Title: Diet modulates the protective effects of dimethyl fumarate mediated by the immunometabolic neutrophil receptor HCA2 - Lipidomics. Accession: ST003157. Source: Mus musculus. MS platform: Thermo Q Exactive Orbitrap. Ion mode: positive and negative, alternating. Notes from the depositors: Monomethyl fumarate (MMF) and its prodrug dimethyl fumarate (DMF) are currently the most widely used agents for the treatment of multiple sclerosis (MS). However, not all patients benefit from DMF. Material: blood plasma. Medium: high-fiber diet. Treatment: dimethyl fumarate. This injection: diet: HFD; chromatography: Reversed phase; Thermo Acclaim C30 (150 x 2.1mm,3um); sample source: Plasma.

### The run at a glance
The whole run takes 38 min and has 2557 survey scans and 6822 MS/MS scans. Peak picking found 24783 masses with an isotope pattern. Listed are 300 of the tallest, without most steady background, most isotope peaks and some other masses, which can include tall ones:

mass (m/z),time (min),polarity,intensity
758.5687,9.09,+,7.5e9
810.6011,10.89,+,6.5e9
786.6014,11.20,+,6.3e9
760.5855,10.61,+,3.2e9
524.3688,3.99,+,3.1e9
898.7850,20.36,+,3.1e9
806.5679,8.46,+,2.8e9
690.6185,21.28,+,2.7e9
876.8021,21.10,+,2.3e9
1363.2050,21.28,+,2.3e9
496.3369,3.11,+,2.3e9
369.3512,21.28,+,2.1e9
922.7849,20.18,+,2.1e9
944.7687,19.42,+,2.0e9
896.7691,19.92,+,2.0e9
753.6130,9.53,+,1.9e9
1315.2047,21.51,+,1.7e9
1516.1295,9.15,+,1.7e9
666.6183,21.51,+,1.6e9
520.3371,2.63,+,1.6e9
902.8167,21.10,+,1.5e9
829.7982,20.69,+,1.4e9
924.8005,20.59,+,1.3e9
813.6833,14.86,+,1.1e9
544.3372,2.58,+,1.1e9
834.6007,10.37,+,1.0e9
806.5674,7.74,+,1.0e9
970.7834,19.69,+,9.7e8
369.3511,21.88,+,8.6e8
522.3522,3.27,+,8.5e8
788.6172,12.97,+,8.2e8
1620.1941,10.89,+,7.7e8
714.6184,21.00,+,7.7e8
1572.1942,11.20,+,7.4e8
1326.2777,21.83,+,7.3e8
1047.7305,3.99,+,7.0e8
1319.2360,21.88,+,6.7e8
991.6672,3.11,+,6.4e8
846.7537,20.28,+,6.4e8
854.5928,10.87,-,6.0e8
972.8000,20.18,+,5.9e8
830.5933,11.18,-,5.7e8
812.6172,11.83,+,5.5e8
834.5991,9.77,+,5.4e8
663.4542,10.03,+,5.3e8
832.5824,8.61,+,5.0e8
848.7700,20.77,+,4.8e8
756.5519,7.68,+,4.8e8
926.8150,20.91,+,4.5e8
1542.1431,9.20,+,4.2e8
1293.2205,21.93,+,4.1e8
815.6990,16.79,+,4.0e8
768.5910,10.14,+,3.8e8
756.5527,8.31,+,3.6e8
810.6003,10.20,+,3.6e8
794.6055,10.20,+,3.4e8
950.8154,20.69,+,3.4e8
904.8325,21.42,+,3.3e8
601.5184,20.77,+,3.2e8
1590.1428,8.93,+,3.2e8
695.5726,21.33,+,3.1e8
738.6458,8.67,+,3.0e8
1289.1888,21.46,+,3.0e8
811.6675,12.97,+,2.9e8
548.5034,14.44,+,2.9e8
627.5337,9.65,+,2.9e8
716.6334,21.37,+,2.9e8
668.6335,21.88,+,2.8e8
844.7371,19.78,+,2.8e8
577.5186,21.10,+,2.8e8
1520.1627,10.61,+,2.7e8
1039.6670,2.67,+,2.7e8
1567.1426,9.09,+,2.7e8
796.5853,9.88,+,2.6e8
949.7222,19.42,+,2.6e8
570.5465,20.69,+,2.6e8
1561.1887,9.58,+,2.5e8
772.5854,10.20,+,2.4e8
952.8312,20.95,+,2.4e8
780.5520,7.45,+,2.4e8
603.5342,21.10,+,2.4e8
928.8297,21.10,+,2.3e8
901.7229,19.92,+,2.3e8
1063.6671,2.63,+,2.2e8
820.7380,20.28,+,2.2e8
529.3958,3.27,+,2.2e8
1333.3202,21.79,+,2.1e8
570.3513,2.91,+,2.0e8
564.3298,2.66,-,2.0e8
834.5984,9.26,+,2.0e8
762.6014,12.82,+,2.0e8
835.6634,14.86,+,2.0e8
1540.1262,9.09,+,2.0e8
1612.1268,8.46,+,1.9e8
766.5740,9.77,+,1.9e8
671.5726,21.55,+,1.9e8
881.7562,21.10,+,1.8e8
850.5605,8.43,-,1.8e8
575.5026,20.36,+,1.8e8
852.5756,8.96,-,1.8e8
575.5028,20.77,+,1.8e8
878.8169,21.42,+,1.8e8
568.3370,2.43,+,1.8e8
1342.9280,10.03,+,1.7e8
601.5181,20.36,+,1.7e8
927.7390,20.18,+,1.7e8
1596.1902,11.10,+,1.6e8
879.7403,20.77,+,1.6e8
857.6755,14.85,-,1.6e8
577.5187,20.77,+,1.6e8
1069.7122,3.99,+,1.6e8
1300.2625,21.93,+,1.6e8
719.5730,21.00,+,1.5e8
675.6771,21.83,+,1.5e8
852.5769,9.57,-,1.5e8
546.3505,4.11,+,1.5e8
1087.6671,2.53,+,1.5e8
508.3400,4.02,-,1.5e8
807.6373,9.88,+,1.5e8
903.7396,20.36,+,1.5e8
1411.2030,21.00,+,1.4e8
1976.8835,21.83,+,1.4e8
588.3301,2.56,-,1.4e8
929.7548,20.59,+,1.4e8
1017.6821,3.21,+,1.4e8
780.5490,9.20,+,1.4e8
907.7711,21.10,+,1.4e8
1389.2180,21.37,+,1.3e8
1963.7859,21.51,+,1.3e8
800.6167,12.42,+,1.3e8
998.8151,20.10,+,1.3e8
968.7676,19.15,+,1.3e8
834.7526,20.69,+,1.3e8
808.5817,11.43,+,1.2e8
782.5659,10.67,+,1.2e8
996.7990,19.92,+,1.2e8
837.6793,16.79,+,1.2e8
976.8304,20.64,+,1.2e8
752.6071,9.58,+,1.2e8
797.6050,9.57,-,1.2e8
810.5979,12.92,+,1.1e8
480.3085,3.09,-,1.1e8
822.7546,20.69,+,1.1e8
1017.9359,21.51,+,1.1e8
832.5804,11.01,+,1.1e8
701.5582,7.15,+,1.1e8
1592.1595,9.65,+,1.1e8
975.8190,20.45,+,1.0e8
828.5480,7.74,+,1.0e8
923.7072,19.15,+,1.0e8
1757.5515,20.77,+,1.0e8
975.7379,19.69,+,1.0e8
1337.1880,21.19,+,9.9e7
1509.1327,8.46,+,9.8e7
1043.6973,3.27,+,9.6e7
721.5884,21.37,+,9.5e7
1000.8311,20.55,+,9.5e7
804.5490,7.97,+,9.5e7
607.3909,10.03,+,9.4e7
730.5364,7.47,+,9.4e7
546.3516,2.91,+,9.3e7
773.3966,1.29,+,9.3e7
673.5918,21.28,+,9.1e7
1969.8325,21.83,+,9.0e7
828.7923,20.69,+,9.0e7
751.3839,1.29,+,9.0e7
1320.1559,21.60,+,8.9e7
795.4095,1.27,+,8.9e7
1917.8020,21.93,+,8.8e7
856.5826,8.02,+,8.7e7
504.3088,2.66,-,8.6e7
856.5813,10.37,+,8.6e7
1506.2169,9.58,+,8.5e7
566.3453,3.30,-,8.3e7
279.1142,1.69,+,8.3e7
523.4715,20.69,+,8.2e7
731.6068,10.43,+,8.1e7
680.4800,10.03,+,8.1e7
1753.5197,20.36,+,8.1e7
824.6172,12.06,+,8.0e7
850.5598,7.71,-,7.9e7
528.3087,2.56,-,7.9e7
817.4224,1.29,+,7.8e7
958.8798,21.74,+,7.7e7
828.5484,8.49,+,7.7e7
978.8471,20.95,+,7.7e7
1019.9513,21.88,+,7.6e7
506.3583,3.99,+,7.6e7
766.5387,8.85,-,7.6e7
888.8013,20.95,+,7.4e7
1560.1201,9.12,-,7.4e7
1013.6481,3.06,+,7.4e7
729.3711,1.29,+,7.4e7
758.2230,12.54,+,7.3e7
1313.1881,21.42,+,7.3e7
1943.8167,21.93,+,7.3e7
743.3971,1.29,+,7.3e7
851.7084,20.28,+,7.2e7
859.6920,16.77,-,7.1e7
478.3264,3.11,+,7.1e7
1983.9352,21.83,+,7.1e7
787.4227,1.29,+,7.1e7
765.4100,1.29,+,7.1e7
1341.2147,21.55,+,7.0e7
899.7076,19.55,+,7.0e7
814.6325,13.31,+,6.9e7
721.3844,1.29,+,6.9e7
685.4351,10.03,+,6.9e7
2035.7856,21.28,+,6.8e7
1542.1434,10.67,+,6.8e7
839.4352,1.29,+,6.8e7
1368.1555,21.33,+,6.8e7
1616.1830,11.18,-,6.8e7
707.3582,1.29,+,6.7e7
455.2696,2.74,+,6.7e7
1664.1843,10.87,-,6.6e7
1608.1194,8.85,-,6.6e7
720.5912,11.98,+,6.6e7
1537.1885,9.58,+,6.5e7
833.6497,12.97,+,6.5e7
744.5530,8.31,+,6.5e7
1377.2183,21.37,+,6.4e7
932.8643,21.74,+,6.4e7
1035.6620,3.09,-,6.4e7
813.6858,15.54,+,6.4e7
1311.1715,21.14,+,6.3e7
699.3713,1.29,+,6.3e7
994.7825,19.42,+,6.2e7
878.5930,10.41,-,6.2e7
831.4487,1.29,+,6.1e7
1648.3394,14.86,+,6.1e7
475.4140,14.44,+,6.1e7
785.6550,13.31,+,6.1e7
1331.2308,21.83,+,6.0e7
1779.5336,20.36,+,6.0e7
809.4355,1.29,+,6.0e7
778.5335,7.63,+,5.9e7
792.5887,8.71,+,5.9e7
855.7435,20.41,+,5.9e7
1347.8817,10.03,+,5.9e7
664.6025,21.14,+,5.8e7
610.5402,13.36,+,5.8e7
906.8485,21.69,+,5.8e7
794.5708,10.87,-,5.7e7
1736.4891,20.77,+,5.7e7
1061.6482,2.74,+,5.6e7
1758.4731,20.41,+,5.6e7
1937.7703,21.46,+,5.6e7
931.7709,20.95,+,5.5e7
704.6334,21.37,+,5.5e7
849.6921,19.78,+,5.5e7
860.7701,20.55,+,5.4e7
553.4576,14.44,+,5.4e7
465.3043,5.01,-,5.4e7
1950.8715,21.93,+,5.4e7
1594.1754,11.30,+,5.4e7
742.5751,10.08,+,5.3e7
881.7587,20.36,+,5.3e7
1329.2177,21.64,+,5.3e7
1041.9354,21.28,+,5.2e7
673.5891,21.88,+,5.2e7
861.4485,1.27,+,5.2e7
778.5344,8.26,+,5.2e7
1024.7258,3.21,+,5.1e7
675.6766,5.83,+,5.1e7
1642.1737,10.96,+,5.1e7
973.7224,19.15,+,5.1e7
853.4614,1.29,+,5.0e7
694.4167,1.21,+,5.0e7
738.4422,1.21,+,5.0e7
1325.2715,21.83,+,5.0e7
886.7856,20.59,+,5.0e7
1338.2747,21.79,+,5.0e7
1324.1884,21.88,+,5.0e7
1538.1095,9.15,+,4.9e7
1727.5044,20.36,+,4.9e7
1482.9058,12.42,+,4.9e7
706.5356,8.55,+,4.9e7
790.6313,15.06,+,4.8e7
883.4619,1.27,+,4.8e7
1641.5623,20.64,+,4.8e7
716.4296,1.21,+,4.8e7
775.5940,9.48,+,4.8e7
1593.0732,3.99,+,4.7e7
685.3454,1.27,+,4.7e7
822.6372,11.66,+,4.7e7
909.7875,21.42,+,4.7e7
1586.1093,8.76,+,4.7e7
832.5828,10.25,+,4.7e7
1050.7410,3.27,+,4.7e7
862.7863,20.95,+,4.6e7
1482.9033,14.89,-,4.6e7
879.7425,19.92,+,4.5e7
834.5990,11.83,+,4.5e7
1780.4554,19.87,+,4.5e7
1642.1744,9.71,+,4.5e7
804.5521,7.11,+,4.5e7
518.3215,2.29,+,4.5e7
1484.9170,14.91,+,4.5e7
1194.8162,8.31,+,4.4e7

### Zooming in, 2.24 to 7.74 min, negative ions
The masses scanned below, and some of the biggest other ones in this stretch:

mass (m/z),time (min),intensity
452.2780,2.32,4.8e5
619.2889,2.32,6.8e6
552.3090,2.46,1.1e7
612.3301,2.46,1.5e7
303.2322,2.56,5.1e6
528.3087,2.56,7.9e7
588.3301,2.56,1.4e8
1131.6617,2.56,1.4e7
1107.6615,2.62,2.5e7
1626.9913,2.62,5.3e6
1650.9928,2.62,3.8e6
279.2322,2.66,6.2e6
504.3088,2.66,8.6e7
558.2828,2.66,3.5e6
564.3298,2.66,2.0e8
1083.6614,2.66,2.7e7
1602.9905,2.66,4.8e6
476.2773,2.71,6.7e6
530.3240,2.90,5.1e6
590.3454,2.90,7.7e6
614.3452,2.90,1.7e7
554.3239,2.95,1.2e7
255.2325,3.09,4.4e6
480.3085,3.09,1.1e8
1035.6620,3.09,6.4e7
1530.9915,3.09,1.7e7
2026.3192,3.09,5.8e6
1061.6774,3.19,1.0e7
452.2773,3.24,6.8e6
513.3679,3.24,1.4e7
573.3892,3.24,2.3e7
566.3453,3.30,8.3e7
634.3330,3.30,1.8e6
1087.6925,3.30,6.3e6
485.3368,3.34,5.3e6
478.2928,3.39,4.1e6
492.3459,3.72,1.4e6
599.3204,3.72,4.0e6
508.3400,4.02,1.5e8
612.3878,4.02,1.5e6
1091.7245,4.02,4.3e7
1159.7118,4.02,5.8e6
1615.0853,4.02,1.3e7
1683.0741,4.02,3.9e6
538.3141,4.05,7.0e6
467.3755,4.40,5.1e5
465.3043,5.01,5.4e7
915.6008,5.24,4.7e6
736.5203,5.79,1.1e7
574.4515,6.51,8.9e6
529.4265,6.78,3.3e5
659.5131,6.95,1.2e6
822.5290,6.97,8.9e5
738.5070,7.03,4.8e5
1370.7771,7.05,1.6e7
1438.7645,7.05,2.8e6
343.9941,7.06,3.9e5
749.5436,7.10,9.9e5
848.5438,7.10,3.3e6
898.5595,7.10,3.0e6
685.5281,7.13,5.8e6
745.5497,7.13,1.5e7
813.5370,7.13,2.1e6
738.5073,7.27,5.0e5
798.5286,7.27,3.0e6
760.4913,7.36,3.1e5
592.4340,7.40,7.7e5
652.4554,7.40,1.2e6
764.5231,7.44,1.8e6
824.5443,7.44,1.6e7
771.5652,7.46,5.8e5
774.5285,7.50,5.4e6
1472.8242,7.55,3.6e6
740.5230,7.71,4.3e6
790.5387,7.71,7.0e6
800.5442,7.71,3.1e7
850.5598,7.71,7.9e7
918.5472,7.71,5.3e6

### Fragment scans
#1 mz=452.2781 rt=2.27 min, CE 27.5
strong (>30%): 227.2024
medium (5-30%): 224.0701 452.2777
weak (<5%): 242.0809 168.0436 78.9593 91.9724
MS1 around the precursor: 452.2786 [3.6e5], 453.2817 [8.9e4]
Composition C21H43NO7P-; not identified further. (p = 0.98). Likely class: Glycerophospholipids.
Fragment ions:
- 452.2777 = C21H43NO7P- (precursor)
- 227.2024 = C14H27O2-
- 224.0701 = C7H15NO5P-

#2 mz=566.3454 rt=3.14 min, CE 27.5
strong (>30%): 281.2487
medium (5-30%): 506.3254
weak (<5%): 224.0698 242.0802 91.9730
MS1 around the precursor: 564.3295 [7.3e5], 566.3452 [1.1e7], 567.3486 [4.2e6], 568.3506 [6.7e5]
LPC 18:1, C26H52NO7P, [M+HCOO]-; lysophosphatidylcholine by its class-specific fragments.
Fragment ions:
- 506.3254 = C25H49NO7P- (loss of C2H4O2)
- 281.2487 = C18H33O2-

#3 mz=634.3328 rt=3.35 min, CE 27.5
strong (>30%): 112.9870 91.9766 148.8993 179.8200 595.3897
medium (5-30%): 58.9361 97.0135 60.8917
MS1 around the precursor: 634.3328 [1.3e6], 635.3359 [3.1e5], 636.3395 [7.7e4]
This mass peaks at the same time as that of scan 2, and the two masses fit one molecule, C26H52NO7P, as [M+HCOO]- there and [M+HCOO+HCOONa]- here. That would make the ion C28H54NNaO11P-.
Fragment ions:
- 112.9870 = C2H2NaO4-

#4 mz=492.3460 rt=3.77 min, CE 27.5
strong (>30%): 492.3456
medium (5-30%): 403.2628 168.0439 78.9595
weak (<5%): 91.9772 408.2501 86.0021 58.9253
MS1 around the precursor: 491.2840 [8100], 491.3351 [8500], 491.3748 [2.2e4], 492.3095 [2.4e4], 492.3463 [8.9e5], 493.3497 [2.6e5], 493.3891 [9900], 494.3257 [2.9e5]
C25H51NO6P-; most likely C25H52NO6P as [M-H]-. No structure assigned. (p = 0.98).
Ranked candidates for C25H52NO6P [M-H]-:
- CCCCCCCCC=CCCCCCCCCOCC(O)COP(=O)(O)OCCN(C)C 0.44
- not listed 0.56
Fragment ions:
- 492.3456 = C25H51NO6P- (precursor)
- 403.2628 = C21H40O5P- (loss of C4H11NO)
- 168.0439 = C4H11NO4P-
- 78.9595 = O3P-

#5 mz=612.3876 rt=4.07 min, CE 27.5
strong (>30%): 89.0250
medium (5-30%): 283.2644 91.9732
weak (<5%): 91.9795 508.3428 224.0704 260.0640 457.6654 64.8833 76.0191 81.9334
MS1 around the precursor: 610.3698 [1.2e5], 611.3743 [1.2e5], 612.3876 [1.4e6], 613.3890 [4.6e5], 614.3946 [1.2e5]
Composition C29H59NO10P-; not identified further. Another ion of the same compound would help confirm this. (p = 0.95).
Fragment ions:
- 508.3428 = C25H51NO7P-
- 283.2644 = C18H35O2-
- 89.0250 = C3H5O3-

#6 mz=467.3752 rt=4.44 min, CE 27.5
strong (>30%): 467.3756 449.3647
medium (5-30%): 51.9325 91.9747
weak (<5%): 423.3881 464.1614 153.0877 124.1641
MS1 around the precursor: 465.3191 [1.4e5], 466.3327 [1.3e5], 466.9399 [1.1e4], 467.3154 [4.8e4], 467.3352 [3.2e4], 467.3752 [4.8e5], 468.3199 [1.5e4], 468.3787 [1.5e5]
C28H51O5-; most likely C28H52O5 as [M-H]-. No structure assigned. (p = 0.93).
Ranked candidates for C28H52O5 [M-H]-:
- 11-oxooctacosanedioic acid, O=C(O)CCCCCCCCCCCCCCCCC(=O)CCCCCCCCCC(=O)O 0.08
- not listed 0.92
Fragment ions:
- 467.3756 = C28H51O5- (precursor)
- 449.3647 = C28H49O4- (loss of H2O)
- 423.3881 = C27H51O3- (loss of CO2)

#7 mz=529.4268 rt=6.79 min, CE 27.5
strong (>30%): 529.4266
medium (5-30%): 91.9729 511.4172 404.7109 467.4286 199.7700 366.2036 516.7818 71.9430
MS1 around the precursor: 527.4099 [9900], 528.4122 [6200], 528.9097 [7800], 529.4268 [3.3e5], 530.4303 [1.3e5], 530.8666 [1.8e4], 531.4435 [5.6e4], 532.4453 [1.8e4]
Ion formula probably C34H57O4-.

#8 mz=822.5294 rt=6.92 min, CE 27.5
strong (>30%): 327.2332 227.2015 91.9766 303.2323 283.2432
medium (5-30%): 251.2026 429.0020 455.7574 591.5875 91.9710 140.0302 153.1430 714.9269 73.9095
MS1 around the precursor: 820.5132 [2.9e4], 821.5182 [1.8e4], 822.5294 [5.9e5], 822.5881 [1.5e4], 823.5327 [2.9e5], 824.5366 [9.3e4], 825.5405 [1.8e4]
Likely the lipid PC 36:6 (C44H76NO8P, [M+HCOO]-). (p = 0.71).
Fragment ions:
- 591.5875 = C43H75-
- 303.2323 = C20H31O2-
- 283.2432 = C21H31-
- 251.2026 = C16H27O2-
- 227.2015 = C14H27O2-

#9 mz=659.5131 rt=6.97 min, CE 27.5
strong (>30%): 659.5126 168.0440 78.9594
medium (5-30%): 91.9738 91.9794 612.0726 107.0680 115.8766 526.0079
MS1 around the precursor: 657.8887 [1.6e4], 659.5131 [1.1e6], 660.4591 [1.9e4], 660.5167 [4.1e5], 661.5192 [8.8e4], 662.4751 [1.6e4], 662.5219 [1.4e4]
C36H72N2O6P-; most likely C36H73N2O6P as [M-H]-. No structure assigned. (p = 0.96). Likely class: Sphingolipids.
Fragment ions:
- 659.5126 = C36H72N2O6P- (precursor)
- 168.0440 = C4H11NO4P-
- 78.9594 = O3P-

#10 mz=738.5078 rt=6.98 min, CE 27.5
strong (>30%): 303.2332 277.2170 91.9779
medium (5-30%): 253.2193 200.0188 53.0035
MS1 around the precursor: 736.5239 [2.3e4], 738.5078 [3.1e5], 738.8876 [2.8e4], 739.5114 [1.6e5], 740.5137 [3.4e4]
C41H73NO8P-; most likely C41H74NO8P as [M-H]-. No structure assigned. (p = 0.72). Likely class: Glycerophospholipids.
Fragment ions:
- 303.2332 = C20H31O2-
- 277.2170 = C18H29O2-
- 253.2193 = C16H29O2-
- 53.0035 = C3HO-

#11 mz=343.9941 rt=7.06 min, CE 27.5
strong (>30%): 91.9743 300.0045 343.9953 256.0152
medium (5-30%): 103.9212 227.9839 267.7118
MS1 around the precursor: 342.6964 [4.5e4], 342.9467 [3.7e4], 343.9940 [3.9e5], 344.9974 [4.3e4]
Precursor loses CO2 to 300.0045. Tentative formulas, best first: C8H12NO10P2-, score 0.39. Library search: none.

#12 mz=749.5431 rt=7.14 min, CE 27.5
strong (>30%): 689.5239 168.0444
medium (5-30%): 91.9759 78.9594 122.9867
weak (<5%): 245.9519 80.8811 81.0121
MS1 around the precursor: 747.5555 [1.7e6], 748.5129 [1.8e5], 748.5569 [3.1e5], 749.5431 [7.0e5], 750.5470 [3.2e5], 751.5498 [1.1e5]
Likely the lipid SM 33:1;O3 (C38H77N2O7P, [M+HCOO]-). (p = 0.84).
Fragment ions:
- 689.5239 = C37H74N2O7P- (loss of C2H4O2)
- 168.0444 = C4H11NO4P-
- 122.9867 = C2H4O4P-
- 78.9594 = O3P-

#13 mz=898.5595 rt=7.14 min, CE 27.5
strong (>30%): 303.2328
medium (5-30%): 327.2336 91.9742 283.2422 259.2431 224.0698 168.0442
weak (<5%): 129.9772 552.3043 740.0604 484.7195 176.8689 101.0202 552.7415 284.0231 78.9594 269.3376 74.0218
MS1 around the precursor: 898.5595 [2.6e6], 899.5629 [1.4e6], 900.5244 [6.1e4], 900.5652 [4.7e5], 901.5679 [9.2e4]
C51H81NO10P-; most likely C50H80NO8P as [M+HCOO]-. No structure assigned. (p = 0.95). Likely class: Glycerophospholipids.
Fragment ions:
- 303.2328 = C20H31O2-
- 283.2422 = C21H31-
- 259.2431 = C19H31-
- 224.0698 = C7H15NO5P-
- 168.0442 = C4H11NO4P-

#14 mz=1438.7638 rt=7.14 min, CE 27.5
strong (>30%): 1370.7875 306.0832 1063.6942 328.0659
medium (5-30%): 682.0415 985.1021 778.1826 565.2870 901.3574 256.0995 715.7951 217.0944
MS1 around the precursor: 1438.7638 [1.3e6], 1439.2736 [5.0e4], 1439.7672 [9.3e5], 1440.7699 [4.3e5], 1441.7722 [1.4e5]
[M-H+HCOONa]- of C65H117N3O27; a weak lead is CCCCCCCCCCCCCC=CC(O)C(COC1OC(CO)C(OC2OC(CO)C(OC3OC(CO)C(O)C(O)C3NC(C)=O)C(OC3(C(=O)O)CC(O)C(NC(=O)CO)C(C(O)C(O)CO)O3)C2O)C(O)C1O)NC(=O)CCCCCCCCCCCCCCC or something close to it. (p = 0.52). Likely class: Sphingolipids. Another ion of the same compound would help confirm this.
Fragment ions:
- 256.0995 = C15H14NO3-

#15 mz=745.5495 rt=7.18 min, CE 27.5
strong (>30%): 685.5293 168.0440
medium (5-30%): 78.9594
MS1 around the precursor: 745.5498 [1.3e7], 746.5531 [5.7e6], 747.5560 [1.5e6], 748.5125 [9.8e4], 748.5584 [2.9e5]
[M+HCOO]- of SM 34:2;O2, C39H77N2O6P. (p = 0.95).
Fragment ions:
- 685.5293 = C38H74N2O6P- (loss of C2H4O2)
- 168.0440 = C4H11NO4P-
- 78.9594 = O3P-

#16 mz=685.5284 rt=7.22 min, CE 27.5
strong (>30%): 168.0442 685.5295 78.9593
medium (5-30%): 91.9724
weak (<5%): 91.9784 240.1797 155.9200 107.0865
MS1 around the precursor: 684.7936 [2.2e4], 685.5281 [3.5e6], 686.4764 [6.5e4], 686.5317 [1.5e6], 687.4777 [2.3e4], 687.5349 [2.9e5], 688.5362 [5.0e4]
Appears at about the same time as scan 15, whose fragments include this mass, so it may be a piece formed before the scan. Without that clue: [M-H]- of SM 33:2;O2, C38H75N2O6P. (p = 0.94).
Fragment ions:
- 685.5295 = C38H74N2O6P- (precursor)
- 168.0442 = C4H11NO4P-
- 78.9593 = O3P-

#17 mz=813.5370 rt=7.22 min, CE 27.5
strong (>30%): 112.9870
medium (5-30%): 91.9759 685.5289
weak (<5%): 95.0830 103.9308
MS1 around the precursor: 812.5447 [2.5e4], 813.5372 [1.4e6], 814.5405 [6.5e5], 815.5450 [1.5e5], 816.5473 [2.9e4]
Comes out with scan 15, and together they fit one molecule, C39H77N2O6P, as [M+HCOO]- there and [M+HCOO+HCOONa]- here. That would make the ion C41H79N2NaO10P-.
Fragment ions:
- 112.9870 = C2H2NaO4-

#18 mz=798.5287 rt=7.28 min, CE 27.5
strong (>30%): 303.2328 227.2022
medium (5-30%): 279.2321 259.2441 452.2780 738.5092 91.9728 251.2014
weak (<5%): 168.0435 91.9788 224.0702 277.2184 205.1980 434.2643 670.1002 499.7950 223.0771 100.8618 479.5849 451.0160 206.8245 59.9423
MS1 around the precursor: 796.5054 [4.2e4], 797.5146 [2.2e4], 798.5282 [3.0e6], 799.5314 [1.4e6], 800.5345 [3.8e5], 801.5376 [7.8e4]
Level 3: PC 14:0_20:4 | C42H76NO8P | [M+HCOO]-.
Fragment ions:
- 738.5092 = C41H73NO8P- (loss of C2H4O2)
- 452.2780 = C21H43NO7P-
- 303.2328 = C20H31O2-
- 279.2321 = C18H31O2-
- 259.2441 = C19H31-
- 251.2014 = C16H27O2-
- 227.2022 = C14H27O2-
- 168.0435 = C4H11NO4P-

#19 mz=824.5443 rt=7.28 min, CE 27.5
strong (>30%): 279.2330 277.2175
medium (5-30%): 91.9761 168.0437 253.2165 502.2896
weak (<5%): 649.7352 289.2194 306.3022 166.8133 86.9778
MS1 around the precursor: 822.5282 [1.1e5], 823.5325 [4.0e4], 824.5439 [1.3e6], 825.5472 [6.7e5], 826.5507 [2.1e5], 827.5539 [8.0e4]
[M+HCOO]- of PC 36:5, C44H78NO8P. (p = 0.95).
Fragment ions:
- 289.2194 = C19H29O2-
- 279.2330 = C18H31O2-
- 277.2175 = C18H29O2-
- 253.2165 = C16H29O2-
- 168.0437 = C4H11NO4P-

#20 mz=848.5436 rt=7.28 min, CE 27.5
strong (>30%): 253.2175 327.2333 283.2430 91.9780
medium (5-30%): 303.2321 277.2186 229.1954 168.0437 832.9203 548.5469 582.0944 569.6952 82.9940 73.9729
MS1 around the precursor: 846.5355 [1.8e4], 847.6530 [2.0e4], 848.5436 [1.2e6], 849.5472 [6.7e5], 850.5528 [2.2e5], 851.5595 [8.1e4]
C47H79NO10P-; most likely C46H78NO8P as [M+HCOO]-. No structure assigned. (p = 0.93). Likely class: Glycerophospholipids.
Fragment ions:
- 303.2321 = C20H31O2-
- 283.2430 = C21H31-
- 277.2186 = C18H29O2-
- 253.2175 = C16H29O2-
- 229.1954 = C17H25-
- 168.0437 = C4H11NO4P-

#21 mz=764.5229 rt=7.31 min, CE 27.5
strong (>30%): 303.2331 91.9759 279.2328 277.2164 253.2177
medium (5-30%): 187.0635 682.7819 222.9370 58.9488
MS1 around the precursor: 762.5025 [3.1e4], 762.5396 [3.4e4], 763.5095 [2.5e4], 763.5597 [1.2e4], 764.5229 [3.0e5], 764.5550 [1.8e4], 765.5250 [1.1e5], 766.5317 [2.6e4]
C43H75NO8P-; most likely C43H76NO8P as [M-H]-. No structure assigned. (p = 0.95). Likely class: Glycerophospholipids.
Fragment ions:
- 303.2331 = C20H31O2-
- 279.2328 = C18H31O2-
- 277.2164 = C18H29O2-
- 253.2177 = C16H29O2-

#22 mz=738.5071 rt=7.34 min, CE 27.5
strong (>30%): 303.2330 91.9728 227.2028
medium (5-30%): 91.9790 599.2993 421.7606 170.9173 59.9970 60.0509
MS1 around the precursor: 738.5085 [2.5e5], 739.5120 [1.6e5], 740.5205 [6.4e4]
Likely the lipid PE 36:4 (C41H74NO8P, [M-H]-). A better scan would help confirm this. (p = 0.75).
Fragment ions:
- 303.2330 = C20H31O2-
- 227.2028 = C14H27O2-

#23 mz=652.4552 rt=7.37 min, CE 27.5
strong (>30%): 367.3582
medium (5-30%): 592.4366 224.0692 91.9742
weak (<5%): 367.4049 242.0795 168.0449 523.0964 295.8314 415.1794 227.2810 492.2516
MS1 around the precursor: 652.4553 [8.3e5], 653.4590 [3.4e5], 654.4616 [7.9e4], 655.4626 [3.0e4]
[M+HCOO]- of LPC 24:0, C32H66NO7P (rule-based lipid annotation).
Fragment ions:
- 592.4366 = C31H63NO7P- (loss of C2H4O2)
- 367.3582 = C24H47O2-
- 224.0692 = C7H15NO5P-

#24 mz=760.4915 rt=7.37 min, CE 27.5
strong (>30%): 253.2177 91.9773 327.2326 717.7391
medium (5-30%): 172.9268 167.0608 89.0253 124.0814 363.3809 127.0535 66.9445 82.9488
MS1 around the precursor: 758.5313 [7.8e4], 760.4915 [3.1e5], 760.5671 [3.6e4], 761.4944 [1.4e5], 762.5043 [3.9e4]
C43H71NO8P-; most likely C43H72NO8P as [M-H]-. No structure assigned. Some main peaks are unassigned, so the spectrum may be mixed.

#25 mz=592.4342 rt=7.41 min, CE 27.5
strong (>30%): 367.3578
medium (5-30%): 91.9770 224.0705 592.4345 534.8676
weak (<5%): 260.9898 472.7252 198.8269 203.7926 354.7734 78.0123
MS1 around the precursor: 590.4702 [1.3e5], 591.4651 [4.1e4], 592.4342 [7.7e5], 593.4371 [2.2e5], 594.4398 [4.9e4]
Composition C31H63NO7P-; not identified further. Another ion of the same compound would help confirm this. (p = 0.96).
Fragment ions:
- 592.4345 = C31H63NO7P- (precursor)
- 367.3578 = C24H47O2-
- 224.0705 = C7H15NO5P-

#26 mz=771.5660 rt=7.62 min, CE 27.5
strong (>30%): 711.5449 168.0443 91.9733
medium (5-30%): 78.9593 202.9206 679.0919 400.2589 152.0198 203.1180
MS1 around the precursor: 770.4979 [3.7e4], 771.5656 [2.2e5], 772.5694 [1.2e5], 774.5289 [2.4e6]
[M+HCOO]- of SM 36:3;O2, C41H79N2O6P (rule-based lipid annotation).
Fragment ions:
- 711.5449 = C40H76N2O6P- (loss of C2H4O2)
- 168.0443 = C4H11NO4P-
- 78.9593 = O3P-

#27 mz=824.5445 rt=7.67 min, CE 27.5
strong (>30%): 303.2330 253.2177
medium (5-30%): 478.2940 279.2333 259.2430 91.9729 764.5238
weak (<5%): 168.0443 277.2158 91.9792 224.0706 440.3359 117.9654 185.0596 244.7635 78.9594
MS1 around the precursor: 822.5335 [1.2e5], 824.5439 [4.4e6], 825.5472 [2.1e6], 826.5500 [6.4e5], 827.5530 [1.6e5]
Level 3: PC 16:1_20:4 | C44H78NO8P | [M+HCOO]-.
Fragment ions:
- 764.5238 = C43H75NO8P- (loss of C2H4O2)
- 478.2940 = C23H45NO7P-
- 303.2330 = C20H31O2-
- 279.2333 = C18H31O2-
- 259.2430 = C19H31-
- 253.2177 = C16H29O2-
- 168.0443 = C4H11NO4P-

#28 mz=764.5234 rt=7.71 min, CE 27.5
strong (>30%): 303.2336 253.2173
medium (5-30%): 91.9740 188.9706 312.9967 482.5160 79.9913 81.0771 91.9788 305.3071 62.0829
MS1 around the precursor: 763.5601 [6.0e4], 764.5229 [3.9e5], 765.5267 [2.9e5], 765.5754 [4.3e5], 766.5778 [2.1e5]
C43H75NO8P-; most likely C43H76NO8P as [M-H]-. No structure assigned. (p = 0.91). Likely class: Glycerophospholipids. A better scan would help confirm this.
Ranked candidates for C43H76NO8P [M-H]-:
- CCCCCC=CCC=CCC=CCC=CCCCC(=O)OC(COC(=O)CCCCCCCC=CCCCCCC)COP(=O)(O)OCCN(C)C 0.26
- CCCCCC=CCC=CCC=CCC=CCCCC(=O)OCC(COP(=O)(O)OCCN(C)C)OC(=O)CCCCCCCC=CCCCCCC 0.15
- not listed 0.59
Fragment ions:
- 303.2336 = C20H31O2-
- 253.2173 = C16H29O2-

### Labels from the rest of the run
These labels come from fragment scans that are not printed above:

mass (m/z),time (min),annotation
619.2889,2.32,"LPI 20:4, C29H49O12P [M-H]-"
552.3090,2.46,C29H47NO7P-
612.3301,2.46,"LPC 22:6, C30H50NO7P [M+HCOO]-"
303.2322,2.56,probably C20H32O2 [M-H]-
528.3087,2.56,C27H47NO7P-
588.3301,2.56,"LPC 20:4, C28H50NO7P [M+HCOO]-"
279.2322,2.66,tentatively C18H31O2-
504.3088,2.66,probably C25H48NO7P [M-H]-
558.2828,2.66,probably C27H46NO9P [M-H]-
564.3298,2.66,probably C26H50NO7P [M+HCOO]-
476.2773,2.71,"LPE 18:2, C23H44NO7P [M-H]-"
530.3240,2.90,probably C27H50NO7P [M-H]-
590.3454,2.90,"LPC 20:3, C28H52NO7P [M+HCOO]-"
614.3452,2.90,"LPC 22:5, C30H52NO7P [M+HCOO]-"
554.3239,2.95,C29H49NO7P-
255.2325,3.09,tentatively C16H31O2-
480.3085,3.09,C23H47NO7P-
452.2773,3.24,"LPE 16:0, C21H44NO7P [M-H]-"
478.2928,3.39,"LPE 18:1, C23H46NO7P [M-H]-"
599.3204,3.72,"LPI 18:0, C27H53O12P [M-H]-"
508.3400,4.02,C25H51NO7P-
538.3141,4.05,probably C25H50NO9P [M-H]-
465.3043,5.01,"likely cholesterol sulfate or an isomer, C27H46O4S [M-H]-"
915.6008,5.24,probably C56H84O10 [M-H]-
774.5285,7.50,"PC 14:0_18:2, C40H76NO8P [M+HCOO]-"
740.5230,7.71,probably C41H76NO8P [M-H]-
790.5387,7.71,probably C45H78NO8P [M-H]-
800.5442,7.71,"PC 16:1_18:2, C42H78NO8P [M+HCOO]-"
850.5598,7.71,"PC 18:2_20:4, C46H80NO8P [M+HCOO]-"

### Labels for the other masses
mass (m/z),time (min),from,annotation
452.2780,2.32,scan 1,C21H43NO7P-
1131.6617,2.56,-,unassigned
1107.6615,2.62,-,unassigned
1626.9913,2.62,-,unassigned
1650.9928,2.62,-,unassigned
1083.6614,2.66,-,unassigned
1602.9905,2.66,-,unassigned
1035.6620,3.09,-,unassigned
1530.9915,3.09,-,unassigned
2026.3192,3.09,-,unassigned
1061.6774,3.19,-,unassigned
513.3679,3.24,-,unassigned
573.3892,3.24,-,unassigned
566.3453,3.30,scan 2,"LPC 18:1, C26H52NO7P [M+HCOO]-"
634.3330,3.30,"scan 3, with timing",probably [M+HCOO+HCOONa]- of the molecule that gives 566.3453 (LPC 18:1)
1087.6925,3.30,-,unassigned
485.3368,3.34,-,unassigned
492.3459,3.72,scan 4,probably C25H52NO6P [M-H]-
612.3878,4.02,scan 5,probably C29H59NO10P-
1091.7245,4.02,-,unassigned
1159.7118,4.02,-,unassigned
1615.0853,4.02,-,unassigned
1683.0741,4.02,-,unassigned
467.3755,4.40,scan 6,probably C28H52O5 [M-H]-
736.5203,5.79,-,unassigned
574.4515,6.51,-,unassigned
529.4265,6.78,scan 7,tentatively C34H57O4-
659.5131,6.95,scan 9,probably C36H73N2O6P [M-H]-
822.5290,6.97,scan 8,"likely PC 36:6, C44H76NO8P [M+HCOO]-"
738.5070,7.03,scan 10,probably C41H74NO8P [M-H]-
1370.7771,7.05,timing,probably [M-H]- of the molecule that gives 1438.7645 (C65H117N3O27)
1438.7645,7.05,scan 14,"tentatively CCCCCCCCCCCCCC=CC(O)C(COC1OC(CO)C(OC2OC(CO)C(OC3OC(CO)C(O)C(O)C3NC(C)=O)C(OC3(C(=O)O)CC(O)C(NC(=O)CO)C(C(O)C(O)CO)O3)C2O)C(O)C1O)NC(=O)CCCCCCCCCCCCCCC or an isomer, C65H117N3O27 [M-H+HCOONa]-"
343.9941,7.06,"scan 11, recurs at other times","unassigned (perhaps background, or a peak's tail)"
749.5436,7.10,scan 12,"likely SM 33:1;O3, C38H77N2O7P [M+HCOO]-"
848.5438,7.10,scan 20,probably C46H78NO8P [M+HCOO]-
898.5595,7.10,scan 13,probably C50H80NO8P [M+HCOO]-
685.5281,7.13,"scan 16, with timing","SM 33:2;O2, C38H75N2O6P [M-H]-, though it may just be an in-source fragment of the molecule that gives 745.5497 (SM 34:2;O2)"
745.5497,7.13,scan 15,"SM 34:2;O2, C39H77N2O6P [M+HCOO]-"
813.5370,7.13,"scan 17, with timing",probably [M+HCOO+HCOONa]- of the molecule that gives 745.5497 (SM 34:2;O2)
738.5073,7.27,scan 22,"likely PE 36:4, C41H74NO8P [M-H]-"
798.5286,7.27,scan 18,"PC 14:0_20:4, C42H76NO8P [M+HCOO]-"
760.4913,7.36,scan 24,probably C43H72NO8P [M-H]- (the spectrum may be mixed)
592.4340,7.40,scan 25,probably C31H63NO7P-
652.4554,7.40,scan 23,"LPC 24:0, C32H66NO7P [M+HCOO]-"
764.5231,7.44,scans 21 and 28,probably C43H76NO8P [M-H]-
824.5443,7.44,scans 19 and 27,"PC 36:5, C44H78NO8P [M+HCOO]-"
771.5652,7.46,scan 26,"SM 36:3;O2, C41H79N2O6P [M+HCOO]-"
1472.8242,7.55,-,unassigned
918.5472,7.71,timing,probably [M+HCOO+HCOONa]- of the molecule that gives 850.5598 (PC 18:2_20:4)

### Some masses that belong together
- At 3.30 min, 2 masses probably come from one molecule, LPC 18:1 (C26H52NO7P): 566.3453 [M+HCOO]- and 634.3330 [M+HCOO+HCOONa]-.
- At 7.05 min, 2 masses probably come from one molecule, tentatively CCCCCCCCCCCCCC=CC(O)C(COC1OC(CO)C(OC2OC(CO)C(OC3OC(CO)C(O)C(O)C3NC(C)=O)C(OC3(C(=O)O)CC(O)C(NC(=O)CO)C(C(O)C(O)CO)O3)C2O)C(O)C1O)NC(=O)CCCCCCCCCCCCCCC or an isomer (C65H117N3O27): 1438.7645 [M-H+HCOONa]- and 1370.7771 [M-H]-.
- At 7.13 min, 2 masses probably come from one molecule, SM 34:2;O2 (C39H77N2O6P): 745.5497 [M+HCOO]- and 813.5370 [M+HCOO+HCOONa]-.
- At 7.71 min, 2 masses probably come from one molecule, PC 18:2_20:4 (C46H80NO8P): 850.5598 [M+HCOO]- and 918.5472 [M+HCOO+HCOONa]-.